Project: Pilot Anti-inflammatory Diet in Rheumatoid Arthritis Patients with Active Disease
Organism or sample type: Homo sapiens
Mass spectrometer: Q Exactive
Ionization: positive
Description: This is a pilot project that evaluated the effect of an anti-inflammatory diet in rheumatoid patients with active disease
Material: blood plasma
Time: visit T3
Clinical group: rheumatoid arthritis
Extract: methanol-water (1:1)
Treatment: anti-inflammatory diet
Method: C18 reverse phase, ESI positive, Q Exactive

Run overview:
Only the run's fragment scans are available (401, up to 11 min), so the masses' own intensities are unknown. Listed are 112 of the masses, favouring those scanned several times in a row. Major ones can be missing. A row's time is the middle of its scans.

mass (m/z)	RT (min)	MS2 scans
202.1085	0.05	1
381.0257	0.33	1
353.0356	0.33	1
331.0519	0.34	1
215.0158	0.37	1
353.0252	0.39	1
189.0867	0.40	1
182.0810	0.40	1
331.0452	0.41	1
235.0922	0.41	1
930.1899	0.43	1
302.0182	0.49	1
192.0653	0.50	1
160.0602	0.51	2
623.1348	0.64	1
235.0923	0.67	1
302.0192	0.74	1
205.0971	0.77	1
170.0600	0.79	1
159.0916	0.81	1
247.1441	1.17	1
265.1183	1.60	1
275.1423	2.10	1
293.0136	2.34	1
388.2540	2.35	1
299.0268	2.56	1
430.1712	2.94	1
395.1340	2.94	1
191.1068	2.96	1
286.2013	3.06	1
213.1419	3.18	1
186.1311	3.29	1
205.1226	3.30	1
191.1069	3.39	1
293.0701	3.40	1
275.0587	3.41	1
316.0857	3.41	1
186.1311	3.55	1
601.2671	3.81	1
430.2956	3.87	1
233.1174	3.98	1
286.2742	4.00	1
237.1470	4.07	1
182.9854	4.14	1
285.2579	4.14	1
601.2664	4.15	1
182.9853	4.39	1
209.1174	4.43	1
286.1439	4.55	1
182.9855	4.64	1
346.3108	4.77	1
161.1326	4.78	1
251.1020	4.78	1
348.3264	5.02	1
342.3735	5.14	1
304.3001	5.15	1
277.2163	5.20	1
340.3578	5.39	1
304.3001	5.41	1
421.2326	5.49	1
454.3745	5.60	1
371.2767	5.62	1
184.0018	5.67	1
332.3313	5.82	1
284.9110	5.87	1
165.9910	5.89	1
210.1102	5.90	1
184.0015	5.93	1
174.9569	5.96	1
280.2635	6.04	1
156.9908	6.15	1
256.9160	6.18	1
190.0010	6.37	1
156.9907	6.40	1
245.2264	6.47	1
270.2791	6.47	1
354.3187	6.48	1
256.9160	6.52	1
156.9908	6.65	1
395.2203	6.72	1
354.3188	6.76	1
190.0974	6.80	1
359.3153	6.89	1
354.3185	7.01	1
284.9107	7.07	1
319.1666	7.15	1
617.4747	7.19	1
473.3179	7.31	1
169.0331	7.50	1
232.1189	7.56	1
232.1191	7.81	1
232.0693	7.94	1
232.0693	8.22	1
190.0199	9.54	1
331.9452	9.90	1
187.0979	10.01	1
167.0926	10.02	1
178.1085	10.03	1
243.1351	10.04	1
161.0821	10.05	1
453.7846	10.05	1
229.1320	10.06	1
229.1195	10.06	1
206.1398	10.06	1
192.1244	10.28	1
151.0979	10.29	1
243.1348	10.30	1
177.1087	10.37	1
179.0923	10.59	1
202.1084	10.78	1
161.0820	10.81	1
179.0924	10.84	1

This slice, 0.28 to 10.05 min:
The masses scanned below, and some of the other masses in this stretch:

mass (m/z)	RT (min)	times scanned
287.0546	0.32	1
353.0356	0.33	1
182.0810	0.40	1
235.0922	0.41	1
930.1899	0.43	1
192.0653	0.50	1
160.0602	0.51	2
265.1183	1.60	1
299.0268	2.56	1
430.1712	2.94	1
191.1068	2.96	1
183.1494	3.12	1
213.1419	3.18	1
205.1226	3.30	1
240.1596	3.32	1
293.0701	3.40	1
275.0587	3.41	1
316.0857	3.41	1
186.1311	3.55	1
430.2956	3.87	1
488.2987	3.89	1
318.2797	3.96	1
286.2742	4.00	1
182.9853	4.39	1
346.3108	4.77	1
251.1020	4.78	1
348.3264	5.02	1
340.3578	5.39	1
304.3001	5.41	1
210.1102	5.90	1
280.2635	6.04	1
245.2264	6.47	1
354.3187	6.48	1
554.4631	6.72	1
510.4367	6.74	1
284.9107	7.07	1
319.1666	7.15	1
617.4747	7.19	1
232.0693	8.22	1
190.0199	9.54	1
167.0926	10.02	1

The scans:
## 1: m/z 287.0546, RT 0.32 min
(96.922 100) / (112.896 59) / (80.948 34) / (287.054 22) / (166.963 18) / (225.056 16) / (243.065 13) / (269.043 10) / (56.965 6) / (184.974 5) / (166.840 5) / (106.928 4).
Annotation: Reads as inorganic or metal-containing ion. (p = 0.65)

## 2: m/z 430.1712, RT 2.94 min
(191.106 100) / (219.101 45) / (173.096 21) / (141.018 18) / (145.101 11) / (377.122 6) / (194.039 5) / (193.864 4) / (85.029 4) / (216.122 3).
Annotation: Tentatively CC(Cc1ccc(C(C)C(=O)OC2OC(C(=O)O)C(O)C(O)C2O)cc1)C(=O)O or a related isomer (C19H24O10, [M+NH4]+). (p = 0.50).
Chance of each structure for C19H24O10 [M+NH4]+: CC(Cc1ccc(C(C)C(=O)OC2OC(C(=O)O)C(O)C(O)C2O)cc1)C(=O)O 0.35; CC(Cc1ccc(C(C)C(=O)O)cc1)C(=O)OC1OC(C(=O)O)C(O)C(O)C1O (in silico) 0.04; not listed 0.61
Peaks: 141.018 = C6H5O4+; 145.101 = C11H13+; 173.096 = C12H13O+; 191.106 = C12H15O2+; 219.101 = C13H15O3+

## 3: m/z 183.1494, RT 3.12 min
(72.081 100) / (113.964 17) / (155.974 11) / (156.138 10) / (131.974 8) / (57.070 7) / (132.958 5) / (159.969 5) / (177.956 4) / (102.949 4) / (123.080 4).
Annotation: C10H19N2O+; most likely C10H18N2O as [M+H]+. No structure assigned. A better scan would help confirm this. (p = 0.91).
Peaks: 57.070 = C4H9+ loss of C6H10N2O; 72.081 = C4H10N+ loss of C6H9NO; 156.138 = C9H18NO+ loss of HCN

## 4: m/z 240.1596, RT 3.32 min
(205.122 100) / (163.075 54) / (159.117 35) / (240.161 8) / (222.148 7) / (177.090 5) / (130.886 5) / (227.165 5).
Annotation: [M+NH4]+ of C13H18O3, probably 2-Hydroxyibuprofen, CC(C(=O)O)c1ccc(CC(C)(C)O)cc1. (p = 0.81). Likely class: Phenylpropanoic acids.
Chance of each structure for C13H18O3 [M+NH4]+: 2-Hydroxyibuprofen, CC(C(=O)O)c1ccc(CC(C)(C)O)cc1 0.81; not listed 0.19
Peaks: 159.117 = C12H15+; 163.075 = C10H11O2+ (*Cc1ccc(C(C)C(=O)O)cc1); 177.090 = C11H13O2+; 205.122 = C13H17O2+ loss of H2O + NH3; 240.161 = C13H22NO3+ precursor

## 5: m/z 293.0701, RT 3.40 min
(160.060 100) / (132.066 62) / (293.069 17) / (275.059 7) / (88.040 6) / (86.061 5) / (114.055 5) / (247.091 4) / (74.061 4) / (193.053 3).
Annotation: Best ion formula, uncertain: C12H13N4O3S+. This ion alone may not settle the call. (p = 0.63).
Peaks: 86.061 = C4H8NO+; 88.040 = C3H6NO2+; 114.055 = C5H8NO2+ loss of C7H5N3OS; 275.059 = C12H11N4O2S+ loss of H2O; 293.069 = C12H13N4O3S+ precursor

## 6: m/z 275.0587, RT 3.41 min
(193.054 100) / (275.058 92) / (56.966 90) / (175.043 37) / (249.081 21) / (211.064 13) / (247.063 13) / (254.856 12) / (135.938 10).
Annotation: Probably not a sample metabolite as such: calcium adduct ion, CaC13H15O4+. (p = 0.83)

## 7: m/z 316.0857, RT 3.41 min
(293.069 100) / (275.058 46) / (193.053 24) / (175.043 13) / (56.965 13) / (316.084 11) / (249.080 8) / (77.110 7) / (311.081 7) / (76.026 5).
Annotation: Probably not a sample metabolite as such: calcium adduct ion, CaC15H18NO4+. (p = 0.67)

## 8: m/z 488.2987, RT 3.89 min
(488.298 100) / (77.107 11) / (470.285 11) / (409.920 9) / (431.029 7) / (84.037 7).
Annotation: Composition C26H43NNaO6+; not identified further. This ion alone may not settle the call.

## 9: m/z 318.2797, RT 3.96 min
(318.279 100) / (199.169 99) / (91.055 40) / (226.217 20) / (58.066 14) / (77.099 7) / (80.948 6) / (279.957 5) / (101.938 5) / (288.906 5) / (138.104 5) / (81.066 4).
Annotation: Composition C21H36NO+; not identified further. A better scan would help confirm this.

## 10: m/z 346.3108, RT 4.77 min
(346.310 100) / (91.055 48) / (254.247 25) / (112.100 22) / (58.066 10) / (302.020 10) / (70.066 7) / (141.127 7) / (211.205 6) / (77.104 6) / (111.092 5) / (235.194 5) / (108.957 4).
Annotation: Tentatively CC(=O)CCCCCCCCCCCC[N+](C)(C)Cc1ccccc1 or a related isomer (C23H40NO, [M]+). (p = 0.56). Likely class: Benzene and substituted derivatives.
Peaks: 58.066 = C3H8N+; 70.066 = C4H8N+; 91.055 = C7H7+; 141.127 = C9H17O+; 211.205 = C14H27O+ loss of C9H13N; 235.194 = C15H25NO+•; 346.310 = C23H40NO+ precursor

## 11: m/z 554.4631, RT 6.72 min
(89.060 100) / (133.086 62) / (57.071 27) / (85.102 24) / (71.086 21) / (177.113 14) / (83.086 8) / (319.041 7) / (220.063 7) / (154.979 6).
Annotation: Tentatively CCCCCCCCCCCCCCCOCCOCCOCCOCCOCCOCCOCCO or a related isomer (C29H60O8, [M+NH4]+). (p = 0.63). Likely class: Organooxygen compounds.
Peaks: 57.071 = C4H9+; 71.086 = C5H11+; 83.086 = C6H11+; 85.102 = C6H13+

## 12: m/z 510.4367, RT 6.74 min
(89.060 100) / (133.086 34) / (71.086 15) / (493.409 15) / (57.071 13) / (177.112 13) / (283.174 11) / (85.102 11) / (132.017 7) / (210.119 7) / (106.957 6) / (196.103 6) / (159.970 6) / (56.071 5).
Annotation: Tentatively CCCCCCCCCCCCCCCOCCOCCOCCOCCOCCOCCO or a related isomer (C27H56O7, [M+NH4]+). (p = 0.56). Likely class: Organooxygen compounds.
Peaks: 57.071 = C4H9+; 71.086 = C5H11+; 85.102 = C6H13+

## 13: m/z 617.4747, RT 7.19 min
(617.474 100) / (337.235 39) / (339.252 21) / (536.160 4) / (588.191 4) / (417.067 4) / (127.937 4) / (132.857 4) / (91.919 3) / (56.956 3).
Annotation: Best ion formula, uncertain: C36H66NaO6+. (p = 0.66).
Peaks: 337.235 = C18H34NaO4+; 339.252 = C18H36NaO4+; 617.474 = C36H66NaO6+ precursor

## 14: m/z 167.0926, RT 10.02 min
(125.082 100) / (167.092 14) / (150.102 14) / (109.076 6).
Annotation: C7H11N4O+; most likely C7H10N4O as [M+H]+. No structure assigned. (p = 0.90). Likely class: Organonitrogen compounds.
Chance of each structure for C7H10N4O [M+H]+: CC(=O)Nc1nc(C)nc(C)n1 (in silico) 0.09; CC(=O)Nc1nnc(C)c(C)n1 (in silico) 0.05; N-(4-amino-2-methylpyrimidin-5-yl)acetamide, CC(=O)Nc1cnc(C)nc1N 0.04; not listed 0.82
Peaks: 109.076 = C6H9N2+ loss of CH2N2O; 125.082 = C5H9N4+ loss of C2H2O; 167.092 = C7H11N4O+ precursor

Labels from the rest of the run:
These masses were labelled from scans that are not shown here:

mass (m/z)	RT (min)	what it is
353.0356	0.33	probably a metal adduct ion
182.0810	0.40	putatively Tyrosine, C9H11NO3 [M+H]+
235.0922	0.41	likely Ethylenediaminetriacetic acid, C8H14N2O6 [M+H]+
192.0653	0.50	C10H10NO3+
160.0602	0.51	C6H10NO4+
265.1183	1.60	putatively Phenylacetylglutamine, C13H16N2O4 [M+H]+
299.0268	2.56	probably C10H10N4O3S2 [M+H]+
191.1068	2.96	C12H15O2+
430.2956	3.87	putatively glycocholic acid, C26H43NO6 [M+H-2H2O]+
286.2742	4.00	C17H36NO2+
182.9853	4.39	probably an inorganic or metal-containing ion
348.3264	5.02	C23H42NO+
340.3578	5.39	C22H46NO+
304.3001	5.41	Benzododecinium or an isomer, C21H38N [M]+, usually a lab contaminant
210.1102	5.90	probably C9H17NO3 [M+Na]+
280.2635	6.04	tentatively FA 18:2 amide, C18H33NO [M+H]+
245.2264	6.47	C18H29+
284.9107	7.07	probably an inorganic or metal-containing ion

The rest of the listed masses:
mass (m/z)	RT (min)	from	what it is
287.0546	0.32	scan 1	probably an inorganic or metal-containing ion
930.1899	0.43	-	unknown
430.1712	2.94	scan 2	tentatively CC(Cc1ccc(C(C)C(=O)OC2OC(C(=O)O)C(O)C(O)C2O)cc1)C(=O)O or an isomer, C19H24O10 [M+NH4]+
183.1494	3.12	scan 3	probably C10H18N2O [M+H]+
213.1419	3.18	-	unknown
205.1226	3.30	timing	probably [M+H-H2O]+ of the molecule that gives 240.1596 (likely 2-Hydroxyibuprofen)
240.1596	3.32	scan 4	likely 2-Hydroxyibuprofen, C13H18O3 [M+NH4]+
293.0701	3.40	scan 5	tentatively C12H13N4O3S+
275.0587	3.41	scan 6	probably a calcium adduct ion
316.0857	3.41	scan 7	probably a calcium adduct ion
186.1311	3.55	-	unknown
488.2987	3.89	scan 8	probably C26H43NNaO6+
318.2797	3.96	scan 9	probably C21H36NO+
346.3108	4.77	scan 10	tentatively CC(=O)CCCCCCCCCCCC[N+](C)(C)Cc1ccccc1 or an isomer, C23H40NO [M]+, usually a lab contaminant
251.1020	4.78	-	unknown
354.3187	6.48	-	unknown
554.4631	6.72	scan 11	tentatively CCCCCCCCCCCCCCCOCCOCCOCCOCCOCCOCCOCCO or an isomer, C29H60O8 [M+NH4]+, usually a lab contaminant
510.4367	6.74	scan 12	tentatively CCCCCCCCCCCCCCCOCCOCCOCCOCCOCCOCCO or an isomer, C27H56O7 [M+NH4]+, usually a lab contaminant
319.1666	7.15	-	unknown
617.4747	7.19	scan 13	tentatively C36H66NaO6+
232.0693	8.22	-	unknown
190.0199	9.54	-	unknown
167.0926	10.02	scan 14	probably C7H10N4O [M+H]+

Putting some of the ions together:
- At 3.32 min, 2 masses probably come from one molecule, likely 2-Hydroxyibuprofen (C13H18O3): 240.1596 [M+NH4]+ and 205.1226 [M+H-H2O]+.